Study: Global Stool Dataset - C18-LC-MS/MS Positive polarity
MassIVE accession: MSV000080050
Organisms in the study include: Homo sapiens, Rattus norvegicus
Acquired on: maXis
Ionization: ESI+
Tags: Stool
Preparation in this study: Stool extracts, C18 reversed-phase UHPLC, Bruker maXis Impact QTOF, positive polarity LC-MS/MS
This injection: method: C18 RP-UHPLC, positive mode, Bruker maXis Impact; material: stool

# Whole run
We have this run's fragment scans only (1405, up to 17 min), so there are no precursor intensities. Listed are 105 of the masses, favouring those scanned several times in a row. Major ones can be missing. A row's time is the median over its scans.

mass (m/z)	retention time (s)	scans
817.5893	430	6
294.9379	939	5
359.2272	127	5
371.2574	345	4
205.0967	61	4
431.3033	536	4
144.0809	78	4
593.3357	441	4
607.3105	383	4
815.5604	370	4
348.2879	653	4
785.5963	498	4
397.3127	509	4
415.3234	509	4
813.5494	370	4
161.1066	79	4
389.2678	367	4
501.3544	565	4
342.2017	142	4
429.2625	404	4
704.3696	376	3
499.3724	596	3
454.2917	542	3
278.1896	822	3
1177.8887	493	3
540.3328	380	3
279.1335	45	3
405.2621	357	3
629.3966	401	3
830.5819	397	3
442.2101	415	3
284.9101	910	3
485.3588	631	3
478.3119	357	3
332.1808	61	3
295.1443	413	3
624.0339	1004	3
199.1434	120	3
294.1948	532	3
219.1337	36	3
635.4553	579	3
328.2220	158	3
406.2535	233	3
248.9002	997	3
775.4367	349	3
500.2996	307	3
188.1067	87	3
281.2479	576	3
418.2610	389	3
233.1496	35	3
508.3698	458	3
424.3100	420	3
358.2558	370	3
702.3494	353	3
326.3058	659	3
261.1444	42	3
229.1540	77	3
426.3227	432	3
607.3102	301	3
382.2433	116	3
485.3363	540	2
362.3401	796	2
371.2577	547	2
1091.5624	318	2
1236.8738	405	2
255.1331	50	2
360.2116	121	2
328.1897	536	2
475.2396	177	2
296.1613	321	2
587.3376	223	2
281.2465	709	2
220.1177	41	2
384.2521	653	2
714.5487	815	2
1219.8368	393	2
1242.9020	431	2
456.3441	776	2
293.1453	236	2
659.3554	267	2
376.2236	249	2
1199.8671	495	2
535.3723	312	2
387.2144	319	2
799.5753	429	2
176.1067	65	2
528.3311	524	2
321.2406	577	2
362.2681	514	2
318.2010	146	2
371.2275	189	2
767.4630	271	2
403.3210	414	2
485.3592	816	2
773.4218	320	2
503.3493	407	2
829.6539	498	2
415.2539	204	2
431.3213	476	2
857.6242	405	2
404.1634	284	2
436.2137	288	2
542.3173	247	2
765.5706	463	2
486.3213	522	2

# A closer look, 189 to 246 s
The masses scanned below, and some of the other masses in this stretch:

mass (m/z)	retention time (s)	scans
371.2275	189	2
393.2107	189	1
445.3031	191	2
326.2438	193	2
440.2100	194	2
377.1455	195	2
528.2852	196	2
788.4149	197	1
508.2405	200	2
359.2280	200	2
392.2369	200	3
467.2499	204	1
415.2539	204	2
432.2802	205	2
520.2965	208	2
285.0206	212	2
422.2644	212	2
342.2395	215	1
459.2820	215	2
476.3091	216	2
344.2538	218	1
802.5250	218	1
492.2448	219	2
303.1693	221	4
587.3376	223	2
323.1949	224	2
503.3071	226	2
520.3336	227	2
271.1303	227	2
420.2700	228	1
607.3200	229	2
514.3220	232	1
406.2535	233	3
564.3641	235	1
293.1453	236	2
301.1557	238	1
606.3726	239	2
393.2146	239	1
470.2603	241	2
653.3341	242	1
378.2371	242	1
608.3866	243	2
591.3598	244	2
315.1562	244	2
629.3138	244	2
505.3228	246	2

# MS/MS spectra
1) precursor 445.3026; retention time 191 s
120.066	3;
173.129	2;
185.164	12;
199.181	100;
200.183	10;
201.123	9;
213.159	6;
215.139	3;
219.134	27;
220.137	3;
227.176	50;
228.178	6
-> Likely formula C21H40N4O6 ([M+H]+, ion C21H41N4O6+). Confidence 0.99.
Fragment ions:
  185.164 C10H21N2O+
  199.181 C11H23N2O+
  201.123 C9H17N2O3+
  213.159 C11H21N2O2+
  219.134 C9H19N2O4+
  227.176 C12H23N2O2+

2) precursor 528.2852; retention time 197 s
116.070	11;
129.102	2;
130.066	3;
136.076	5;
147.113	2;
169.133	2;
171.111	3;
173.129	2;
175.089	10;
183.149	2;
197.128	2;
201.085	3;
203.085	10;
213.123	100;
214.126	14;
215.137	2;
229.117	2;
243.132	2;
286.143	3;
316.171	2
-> Ion formula C24H42N5O6S+; adduct and structure open. Confidence 0.98.
Fragment ions:
  116.070 C5H10NO2+
  136.076 C8H10NO+
  175.089 C7H15N2OS+
  213.123 C10H17N2O3+

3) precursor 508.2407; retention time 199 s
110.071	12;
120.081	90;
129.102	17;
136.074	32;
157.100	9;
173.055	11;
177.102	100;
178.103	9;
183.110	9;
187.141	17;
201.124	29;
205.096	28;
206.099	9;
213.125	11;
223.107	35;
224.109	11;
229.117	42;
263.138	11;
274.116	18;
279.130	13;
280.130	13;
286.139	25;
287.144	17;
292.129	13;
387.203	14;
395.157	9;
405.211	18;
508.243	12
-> Best ion formula, uncertain: C23H34N5O8+. Confidence 0.56.
Fragment ions:
  110.071 C5H8N3+
  120.081 C8H10N+
  129.102 C6H13N2O+
  136.074 C8H10NO+
  157.100 C12H13+
  173.055 C6H9N2O4+
  177.102 C10H13N2O+
  183.110 C4H15N4O4+
  201.124 C9H17N2O3+
  205.096 C11H13N2O2+
  223.107 C11H15N2O3+
  229.117 C10H17N2O4+
  263.138 C14H19N2O3+
  286.139 C12H20N3O5+
  292.129 C14H18N3O4+
  405.211 C20H29N4O5+
  508.243 precursor
Structure candidates for C23H33N5O8 [M+H]+, most likely first:
  CC(C)CC(NC(=O)C(Cc1ccccc1)NC(=O)CNC(=O)CNC(=O)C(N)CC(=O)O)C(=O)O (0.09)
  CC(C)C(N)C(=O)NC(CCC(=O)O)C(=O)NCC(=O)NC(Cc1ccccc1)C(=O)NCC(=O)O (in silico) (0.05)
  CC(NC(=O)OC(C)(C)C)C(=O)NCC(=O)NCC(=O)NC(Cc1ccccc1)C(=O)NCC(=O)O (0.04)
  not listed (0.82)

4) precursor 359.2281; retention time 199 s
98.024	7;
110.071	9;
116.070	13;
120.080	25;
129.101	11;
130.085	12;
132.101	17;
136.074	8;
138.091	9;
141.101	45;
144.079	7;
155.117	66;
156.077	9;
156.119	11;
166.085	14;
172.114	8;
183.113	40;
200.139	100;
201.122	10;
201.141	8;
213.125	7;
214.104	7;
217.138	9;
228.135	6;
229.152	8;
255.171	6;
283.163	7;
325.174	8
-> Tentatively Asn-Ile-Leu, CCC(C)C(NC(=O)C(N)CC(N)=O)C(=O)NC(CC(C)C)C(=O)O or a related isomer (C16H30N4O5, [M+H]+). Confidence 0.51.
Fragment ions:
  98.024 C4H4NO2+
  110.071 C5H8N3+
  116.070 C5H10NO2+
  120.080 C8H10N+
  129.101 C6H13N2O+
  130.085 C6H12NO2+
  132.101 C6H14NO2+
  136.074 C8H10NO+
  138.091 C8H12NO+
  141.101 C7H13N2O+
  144.079 C10H10N+
  155.117 C8H15N2O+
  156.077 C6H10N3O2+
  166.085 C9H12NO2+
  183.113 C9H15N2O2+
  200.139 C9H18N3O2+
  201.122 C9H17N2O3+
  229.152 C11H21N2O3+
  255.171 C13H23N2O3+
  283.163 C14H23N2O4+ (C2H8N2O lost)

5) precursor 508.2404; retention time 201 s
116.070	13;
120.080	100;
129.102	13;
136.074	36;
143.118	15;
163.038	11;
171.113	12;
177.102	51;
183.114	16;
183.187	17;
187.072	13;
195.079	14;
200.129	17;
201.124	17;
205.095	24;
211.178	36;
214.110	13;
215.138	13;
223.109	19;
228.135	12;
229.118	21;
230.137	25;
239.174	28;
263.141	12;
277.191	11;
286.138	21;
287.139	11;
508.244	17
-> Best ion formula, uncertain: C23H34N5O8+. Confidence 0.54.
Fragment ions:
  116.070 C5H10NO2+
  120.080 C8H10N+
  129.102 C6H13N2O+
  136.074 C8H10NO+
  143.118 C7H15N2O+
  163.038 C9H7O3+
  171.113 C8H15N2O2+
  177.102 C10H13N2O+
  183.114 C9H15N2O2+
  187.072 C7H11N2O4+
  195.079 C14H11O+
  200.129 C10H18NO3+
  201.124 C9H17N2O3+
  205.095 C11H13N2O2+
  215.138 C10H19N2O3+
  228.135 C10H18N3O3+
  229.118 C10H17N2O4+
  239.174 C13H23N2O2+
  508.244 precursor

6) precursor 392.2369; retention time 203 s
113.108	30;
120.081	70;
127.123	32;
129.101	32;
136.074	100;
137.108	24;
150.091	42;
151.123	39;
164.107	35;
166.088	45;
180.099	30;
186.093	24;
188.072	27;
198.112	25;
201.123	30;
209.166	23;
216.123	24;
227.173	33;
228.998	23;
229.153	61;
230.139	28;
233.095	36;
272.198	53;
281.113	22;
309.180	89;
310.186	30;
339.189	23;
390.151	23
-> Best ion formula, uncertain: C17H34N3O7+. This ion alone may not settle the call. Confidence 0.54.
Fragment ions:
  113.108 C6H13N2+
  120.081 C8H10N+
  127.123 C7H15N2+
  129.101 C6H13N2O+
  136.074 C8H10NO+
  137.108 C8H13N2+
  150.091 C9H12NO+
  151.123 C9H15N2+
  164.107 C10H14NO+
  186.093 C12H12NO+
  188.072 C11H10NO2+
  198.112 C10H16NO3+
  201.123 C9H17N2O3+
  209.166 C12H21N2O+
  216.123 C10H18NO4+
  227.173 C12H23N2O2+
  229.153 C11H21N2O3+
  230.139 C11H20NO4+
  272.198 C13H26N3O3+
  309.180 C16H25N2O4+
  339.189 C17H27N2O5+ (2 H2O + NH3 lost)

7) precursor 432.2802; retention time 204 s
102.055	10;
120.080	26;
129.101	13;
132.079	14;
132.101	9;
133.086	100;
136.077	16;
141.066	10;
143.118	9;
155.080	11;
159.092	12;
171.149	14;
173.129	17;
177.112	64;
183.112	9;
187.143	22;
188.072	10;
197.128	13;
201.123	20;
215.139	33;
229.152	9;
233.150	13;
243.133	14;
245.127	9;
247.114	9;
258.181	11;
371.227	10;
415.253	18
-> Ion formula C18H42NO10+; adduct and structure open. Confidence 0.98. Likely class: Organooxygen compounds. A better scan would help confirm this.
Fragment ions:
  133.086 C6H13O3+
  177.112 C8H17O4+
  233.150 C15H21O2+
  371.227 C16H35O9+ (C2H7NO lost)
  415.253 C18H39O10+ (NH3 lost)

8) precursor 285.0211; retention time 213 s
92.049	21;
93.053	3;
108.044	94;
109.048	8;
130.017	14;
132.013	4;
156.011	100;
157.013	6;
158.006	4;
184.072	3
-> [M+H]+ of C10H9ClN4O2S, probably Sulfachloropyridazine, Nc1ccc(S(=O)(=O)Nc2ccc(Cl)nn2)cc1. Confidence 0.80. Likely class: Benzene and substituted derivatives.
Fragment ions:
  92.049 C6H6N+
  108.044 C6H6NO+
  130.017 C4H5ClN3+
  132.013 C4H6NO2S+
  156.011 C6H6NO2S+
Structure candidates for C10H9ClN4O2S [M+H]+, most likely first:
  Sulfachloropyridazine, Nc1ccc(S(=O)(=O)Nc2ccc(Cl)nn2)cc1 (0.80)
  Sulfaclozine, Nc1ccc(S(=O)(=O)Nc2cncc(Cl)n2)cc1 (0.06)
  not listed (0.14)

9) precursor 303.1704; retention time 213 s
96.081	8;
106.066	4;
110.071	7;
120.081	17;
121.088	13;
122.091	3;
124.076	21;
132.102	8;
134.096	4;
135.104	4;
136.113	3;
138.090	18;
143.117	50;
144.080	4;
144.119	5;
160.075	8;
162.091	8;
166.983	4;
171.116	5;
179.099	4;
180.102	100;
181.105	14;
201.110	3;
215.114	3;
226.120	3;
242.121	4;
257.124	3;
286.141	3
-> Best ion formula, uncertain: C17H23N2O3+. A better scan would help confirm this. Confidence 0.74.
Fragment ions:
  96.081 C6H10N+
  120.081 C8H10N+
  124.076 C7H10NO+
  132.102 C6H14NO2+
  134.096 C9H12N+
  138.090 C8H12NO+
  143.117 C7H15N2O+
  160.075 C10H10NO+
  162.091 C10H12NO+
  171.116 C13H15+
  180.102 C10H14NO2+

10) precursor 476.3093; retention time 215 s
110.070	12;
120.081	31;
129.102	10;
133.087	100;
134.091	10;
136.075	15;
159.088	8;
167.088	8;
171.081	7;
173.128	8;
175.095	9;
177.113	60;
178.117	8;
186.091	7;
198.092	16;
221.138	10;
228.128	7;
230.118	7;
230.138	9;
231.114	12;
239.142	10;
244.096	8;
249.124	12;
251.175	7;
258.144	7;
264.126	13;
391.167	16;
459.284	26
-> Best ion formula, uncertain: C20H46NO11+. A better scan would help confirm this. Confidence 0.71.
Fragment ions:
  133.087 C6H13O3+
  171.081 C12H11O+
  175.095 C8H15O4+
  177.113 C8H17O4+
  186.091 C12H12NO+
  198.092 C13H12NO+
  221.138 C10H21O5+
  230.118 C14H16NO2+
  230.138 C11H20NO4+
  231.114 C18H15+
  239.142 C17H19O+
  249.124 C18H17O+
  459.284 C20H43O11+ (NH3 lost)

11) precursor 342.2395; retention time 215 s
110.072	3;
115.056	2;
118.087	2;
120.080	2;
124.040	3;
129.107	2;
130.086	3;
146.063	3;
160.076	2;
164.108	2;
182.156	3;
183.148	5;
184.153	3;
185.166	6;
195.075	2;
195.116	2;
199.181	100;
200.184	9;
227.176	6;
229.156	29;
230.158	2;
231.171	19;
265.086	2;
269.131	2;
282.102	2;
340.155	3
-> Likely formula C17H31N3O4 ([M+H]+, ion C17H32N3O4+). Confidence 0.96.
Fragment ions:
  183.148 C10H19N2O+
  185.166 C10H21N2O+
  199.181 C11H23N2O+
  227.176 C12H23N2O2+

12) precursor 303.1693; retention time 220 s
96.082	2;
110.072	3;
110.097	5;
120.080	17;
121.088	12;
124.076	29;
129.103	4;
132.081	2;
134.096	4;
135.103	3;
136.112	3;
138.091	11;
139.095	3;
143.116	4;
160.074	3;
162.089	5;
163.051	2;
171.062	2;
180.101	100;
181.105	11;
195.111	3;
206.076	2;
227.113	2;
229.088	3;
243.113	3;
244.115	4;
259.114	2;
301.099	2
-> Likely formula C17H22N2O3 ([M+H]+, ion C17H23N2O3+). A better scan would help confirm this. Confidence 0.72.
Fragment ions:
  110.097 C7H12N+
  120.080 C8H10N+
  124.076 C7H10NO+
  138.091 C8H12NO+
  143.116 C7H15N2O+
  162.089 C10H12NO+
  180.101 C10H14NO2+

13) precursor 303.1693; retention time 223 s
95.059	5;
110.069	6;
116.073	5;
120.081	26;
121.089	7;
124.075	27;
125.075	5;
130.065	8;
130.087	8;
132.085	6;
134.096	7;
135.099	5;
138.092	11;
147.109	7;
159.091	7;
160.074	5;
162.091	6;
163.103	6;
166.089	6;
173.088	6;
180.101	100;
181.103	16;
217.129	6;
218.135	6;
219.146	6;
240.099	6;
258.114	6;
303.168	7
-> Best ion formula, uncertain: C17H23N2O3+. A better scan would help confirm this. Confidence 0.66.
Fragment ions:
  95.059 C5H7N2+
  120.081 C8H10N+
  124.075 C7H10NO+
  130.065 C9H8N+
  130.087 C6H12NO2+
  134.096 C9H12N+
  135.099 C6H15O3+
  138.092 C8H12NO+
  159.091 C10H11N2+
  160.074 C10H10NO+
  162.091 C10H12NO+
  180.101 C10H14NO2+
  240.099 C15H14NO2+
  258.114 C15H16NO3+ (C2H7N lost)
  303.168 precursor

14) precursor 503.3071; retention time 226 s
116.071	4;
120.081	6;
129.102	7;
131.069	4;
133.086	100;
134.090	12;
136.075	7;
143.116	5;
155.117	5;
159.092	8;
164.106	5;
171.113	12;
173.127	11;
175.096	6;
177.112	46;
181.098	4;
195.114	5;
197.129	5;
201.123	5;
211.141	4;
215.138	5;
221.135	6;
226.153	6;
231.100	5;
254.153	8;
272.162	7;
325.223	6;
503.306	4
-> [M+H]+ of C22H46O12, probably undecaethylene glycol, OCCOCCOCCOCCOCCOCCOCCOCCOCCOCCOCCO. Confidence 0.81.
Fragment ions:
  131.069 C6H11O3+
  133.086 C6H13O3+
  175.096 C8H15O4+
  177.112 C8H17O4+
  195.114 C15H15+
  221.135 C10H21O5+
  231.100 C14H15O3+
  325.223 C15H33O7+
  503.306 precursor
Structure candidates for C22H46O12 [M+H]+, most likely first:
  undecaethylene glycol, OCCOCCOCCOCCOCCOCCOCCOCCOCCOCCOCCO (0.81)
  not listed (0.19)

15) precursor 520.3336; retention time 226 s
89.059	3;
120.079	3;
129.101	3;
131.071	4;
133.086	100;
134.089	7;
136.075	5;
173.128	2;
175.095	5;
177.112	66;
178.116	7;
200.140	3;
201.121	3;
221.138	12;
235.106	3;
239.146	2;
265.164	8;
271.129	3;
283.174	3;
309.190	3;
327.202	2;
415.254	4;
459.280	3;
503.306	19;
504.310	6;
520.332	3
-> Comes out with scan 14, and together they fit one molecule, C22H46O12, as [M+H]+ there and [M+NH4]+ here. [M+NH4]+ of C22H46O12, probably undecaethylene glycol, OCCOCCOCCOCCOCCOCCOCCOCCOCCOCCOCCO. A better scan would help confirm this. Confidence 0.70.
Fragment ions:
  131.071 C6H11O3+
  133.086 C6H13O3+
  175.095 C8H15O4+
  177.112 C8H17O4+
  221.138 C10H21O5+
  265.164 C12H25O6+
  503.306 C22H47O12+ (NH3 lost)
  520.332 precursor
Structure candidates for C22H46O12 [M+NH4]+, most likely first:
  undecaethylene glycol, OCCOCCOCCOCCOCCOCCOCCOCCOCCOCCOCCO (0.70)
  CCOC(O)COCCOCCOCCOCCOCCOCCOCCOCCOCCO (0.03)
  not listed (0.27)

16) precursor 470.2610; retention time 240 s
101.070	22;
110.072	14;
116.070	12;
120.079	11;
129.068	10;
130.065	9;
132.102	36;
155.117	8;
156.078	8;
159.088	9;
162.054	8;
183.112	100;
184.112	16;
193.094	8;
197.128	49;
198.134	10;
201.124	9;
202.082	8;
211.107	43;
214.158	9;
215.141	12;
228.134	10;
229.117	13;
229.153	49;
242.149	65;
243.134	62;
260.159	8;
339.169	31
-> Likely formula C21H35N5O7 ([M+H]+, ion C21H36N5O7+). Confidence 0.84.
Fragment ions:
  101.070 C4H9N2O+
  116.070 C5H10NO2+
  120.079 C8H10N+
  129.068 C10H9+
  130.065 C9H8N+
  132.102 C6H14NO2+
  155.117 C8H15N2O+
  159.088 C5H11N4O2+
  162.054 C9H8NO2+
  183.112 C9H15N2O2+
  184.112 C13H14N+
  197.128 C10H17N2O2+
  202.082 C7H12N3O4+
  211.107 C10H15N2O3+
  214.158 C15H20N+
  215.141 C15H19O+
  228.134 C10H18N3O3+
  229.117 C10H17N2O4+
  229.153 C11H21N2O3+
  242.149 C11H20N3O3+
  243.134 C11H19N2O4+
  260.159 C11H22N3O4+
Structure candidates for C21H35N5O7 [M+H]+, most likely first:
  CC(C)CC(NC(=O)C(CCC(N)=O)NC(=O)C(NC(=O)C1CCC(=O)N1)C(C)C)C(=O)O (in silico) (0.08)
  CCC(C)C(NC(=O)C(CCC(N)=O)NC(=O)C(NC(=O)C1CCC(=O)N1)C(C)C)C(=O)O (in silico) (0.07)
  not listed (0.85)

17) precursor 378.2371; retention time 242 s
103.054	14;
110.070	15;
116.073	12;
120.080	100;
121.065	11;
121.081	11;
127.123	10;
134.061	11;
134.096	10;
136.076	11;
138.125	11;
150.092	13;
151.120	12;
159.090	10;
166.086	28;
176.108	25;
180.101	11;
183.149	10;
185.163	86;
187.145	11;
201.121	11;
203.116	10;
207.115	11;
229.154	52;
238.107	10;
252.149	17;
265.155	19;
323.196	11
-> Best ion formula, uncertain: C20H32N3O4+. Confidence 0.78.
Fragment ions:
  103.054 C8H7+
  110.070 C5H8N3+
  120.080 C8H10N+
  121.065 C8H9O+
  127.123 C7H15N2+
  134.061 C8H8NO+
  134.096 C9H12N+
  136.076 C8H10NO+
  150.092 C9H12NO+
  159.090 C10H11N2+
  166.086 C9H12NO2+
  176.108 C11H14NO+
  180.101 C10H14NO2+
  183.149 C10H19N2O+
  185.163 C10H21N2O+
  201.121 C9H17N2O3+
  203.116 C12H15N2O+
  207.115 C16H15+
  229.154 C11H21N2O3+
  238.107 C12H16NO4+
  323.196 C17H27N2O4+ (C3H5N lost)
Structure candidates for C20H31N3O4 [M+H]+, most likely first:
  Val-Leu-Phe, CC(C)CC(NC(=O)C(N)C(C)C)C(=O)NC(Cc1ccccc1)C(=O)O (0.15)
  Val-Ile-Phe, CCC(C)C(NC(=O)C(N)C(C)C)C(=O)NC(Cc1ccccc1)C(=O)O (0.13)
  Ile-Val-Phe, CCC(C)C(N)C(=O)NC(C(=O)NC(Cc1ccccc1)C(=O)O)C(C)C (0.10)
  Val-Phe-Leu, CC(C)CC(NC(=O)C(Cc1ccccc1)NC(=O)C(N)C(C)C)C(=O)O (0.04)
  Leu-Val-Phe, CC(C)CC(N)C(=O)NC(C(=O)NC(Cc1ccccc1)C(=O)O)C(C)C (0.04)
  not listed (0.54)

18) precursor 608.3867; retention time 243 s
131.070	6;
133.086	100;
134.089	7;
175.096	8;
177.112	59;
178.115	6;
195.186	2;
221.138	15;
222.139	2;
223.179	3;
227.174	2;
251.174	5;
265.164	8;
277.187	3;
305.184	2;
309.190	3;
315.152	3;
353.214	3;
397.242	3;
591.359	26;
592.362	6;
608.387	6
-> [M+NH4]+ of C26H54O14, probably HO-PEG13-OH, OCCOCCOCCOCCOCCOCCOCCOCCOCCOCCOCCOCCOCCO. Confidence 0.74.
Fragment ions:
  131.070 C6H11O3+
  133.086 C6H13O3+
  175.096 C8H15O4+
  177.112 C8H17O4+
  221.138 C10H21O5+
  265.164 C12H25O6+
  591.359 C26H55O14+ (NH3 lost)
  608.387 precursor
Structure candidates for C26H54O14 [M+NH4]+, most likely first:
  HO-PEG13-OH, OCCOCCOCCOCCOCCOCCOCCOCCOCCOCCOCCOCCOCCO (0.74)
  not listed (0.26)

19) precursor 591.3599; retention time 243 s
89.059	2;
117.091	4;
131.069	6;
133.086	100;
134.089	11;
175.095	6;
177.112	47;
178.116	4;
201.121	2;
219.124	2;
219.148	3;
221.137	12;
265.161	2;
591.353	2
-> Appears at about the same time as scan 18, and the two masses fit one molecule, C26H54O14, as [M+NH4]+ there and [M+H]+ here. Tentatively HO-PEG13-OH, OCCOCCOCCOCCOCCOCCOCCOCCOCCOCCOCCOCCOCCO (C26H54O14, [M+H]+). Confidence 0.60.
Fragment ions:
  117.091 C6H13O2+
  131.069 C6H11O3+
  133.086 C6H13O3+
  175.095 C8H15O4+
  177.112 C8H17O4+
  221.137 C10H21O5+
  591.353 precursor
Structure candidates for C26H54O14 [M+H]+, most likely first:
  HO-PEG13-OH, OCCOCCOCCOCCOCCOCCOCCOCCOCCOCCOCCOCCOCCO (0.60)
  not listed (0.40)

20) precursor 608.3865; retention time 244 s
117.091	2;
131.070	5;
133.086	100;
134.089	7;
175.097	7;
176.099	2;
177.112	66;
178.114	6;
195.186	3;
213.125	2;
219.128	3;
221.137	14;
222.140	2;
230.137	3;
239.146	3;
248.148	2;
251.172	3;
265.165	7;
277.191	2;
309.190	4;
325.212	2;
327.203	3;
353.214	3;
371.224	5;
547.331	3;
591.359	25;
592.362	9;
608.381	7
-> [M+NH4]+ of C26H54O14, probably HO-PEG13-OH, OCCOCCOCCOCCOCCOCCOCCOCCOCCOCCOCCOCCOCCO. Confidence 0.73.
Fragment ions:
  131.070 C6H11O3+
  133.086 C6H13O3+
  175.097 C8H15O4+
  177.112 C8H17O4+
  221.137 C10H21O5+
  265.165 C12H25O6+
  309.190 C14H29O7+
  371.224 C16H35O9+
  591.359 C26H55O14+ (NH3 lost)
  608.381 precursor
Structure candidates for C26H54O14 [M+NH4]+, most likely first:
  HO-PEG13-OH, OCCOCCOCCOCCOCCOCCOCCOCCOCCOCCOCCOCCOCCO (0.73)
  not listed (0.27)

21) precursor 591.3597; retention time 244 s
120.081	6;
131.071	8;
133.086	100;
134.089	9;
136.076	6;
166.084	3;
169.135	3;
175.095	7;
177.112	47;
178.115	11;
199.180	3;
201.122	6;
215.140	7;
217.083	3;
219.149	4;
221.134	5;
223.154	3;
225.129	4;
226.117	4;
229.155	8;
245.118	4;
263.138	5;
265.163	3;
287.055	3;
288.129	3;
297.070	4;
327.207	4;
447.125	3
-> Elutes with scan 18, and together they fit one molecule, C26H54O14, as [M+NH4]+ there and [M+H]+ here. Tentatively HO-PEG13-OH, OCCOCCOCCOCCOCCOCCOCCOCCOCCOCCOCCOCCOCCO (C26H54O14, [M+H]+). Confidence 0.57.
Fragment ions:
  131.071 C6H11O3+
  133.086 C6H13O3+
  175.095 C8H15O4+
  177.112 C8H17O4+
  221.134 C17H17+
  225.129 C16H17O+
Structure candidates for C26H54O14 [M+H]+, most likely first:
  HO-PEG13-OH, OCCOCCOCCOCCOCCOCCOCCOCCOCCOCCOCCOCCOCCO (0.57)
  not listed (0.43)

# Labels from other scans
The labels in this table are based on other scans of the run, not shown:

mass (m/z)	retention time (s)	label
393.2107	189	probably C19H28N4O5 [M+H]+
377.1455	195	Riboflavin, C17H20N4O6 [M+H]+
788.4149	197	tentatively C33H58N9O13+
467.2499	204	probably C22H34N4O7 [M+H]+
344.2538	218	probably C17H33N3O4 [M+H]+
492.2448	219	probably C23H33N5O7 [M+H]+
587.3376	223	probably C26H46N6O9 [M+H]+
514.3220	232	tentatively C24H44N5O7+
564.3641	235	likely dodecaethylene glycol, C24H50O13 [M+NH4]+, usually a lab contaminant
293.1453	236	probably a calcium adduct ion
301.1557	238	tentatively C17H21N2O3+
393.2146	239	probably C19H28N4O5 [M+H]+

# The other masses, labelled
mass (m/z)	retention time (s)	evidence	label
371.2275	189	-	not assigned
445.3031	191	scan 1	probably C21H40N4O6 [M+H]+
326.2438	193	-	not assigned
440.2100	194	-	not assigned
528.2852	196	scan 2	C24H42N5O6S+
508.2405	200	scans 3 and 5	tentatively C23H34N5O8+
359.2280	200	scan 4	tentatively Asn-Ile-Leu or an isomer, C16H30N4O5 [M+H]+
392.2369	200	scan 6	tentatively C17H34N3O7+
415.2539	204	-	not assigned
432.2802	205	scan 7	probably C18H42NO10+
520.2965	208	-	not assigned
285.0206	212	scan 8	likely Sulfachloropyridazine, C10H9ClN4O2S [M+H]+, often an added standard
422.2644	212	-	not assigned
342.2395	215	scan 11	probably C17H31N3O4 [M+H]+
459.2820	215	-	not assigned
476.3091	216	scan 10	tentatively C20H46NO11+
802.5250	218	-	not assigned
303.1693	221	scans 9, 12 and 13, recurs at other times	probably C17H22N2O3 [M+H]+ (perhaps background, or a peak's tail)
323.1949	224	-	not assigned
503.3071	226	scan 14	likely undecaethylene glycol, C22H46O12 [M+H]+, usually a lab contaminant
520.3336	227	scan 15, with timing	probably [M+NH4]+ of the molecule that gives 503.3071 (likely undecaethylene glycol), usually a lab contaminant
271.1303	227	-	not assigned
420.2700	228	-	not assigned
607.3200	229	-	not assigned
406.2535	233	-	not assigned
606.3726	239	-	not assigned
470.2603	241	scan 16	probably C21H35N5O7 [M+H]+
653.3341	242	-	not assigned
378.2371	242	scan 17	tentatively C20H32N3O4+
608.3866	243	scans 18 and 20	likely HO-PEG13-OH, C26H54O14 [M+NH4]+, usually a lab contaminant
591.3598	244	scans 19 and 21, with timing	probably [M+H]+ of the molecule that gives 608.3866 (likely HO-PEG13-OH), usually a lab contaminant
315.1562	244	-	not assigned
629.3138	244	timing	probably [M+K]+ of the molecule that gives 608.3866 (likely HO-PEG13-OH), usually a lab contaminant
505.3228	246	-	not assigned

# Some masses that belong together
- At 226 s, 2 masses probably come from one molecule, likely undecaethylene glycol (C22H46O12), usually a lab contaminant: 503.3071 [M+H]+ and 520.3336 [M+NH4]+.
- At 243 s, 3 masses probably come from one molecule, likely HO-PEG13-OH (C26H54O14), usually a lab contaminant: 608.3866 [M+NH4]+, 591.3598 [M+H]+ and 629.3138 [M+K]+.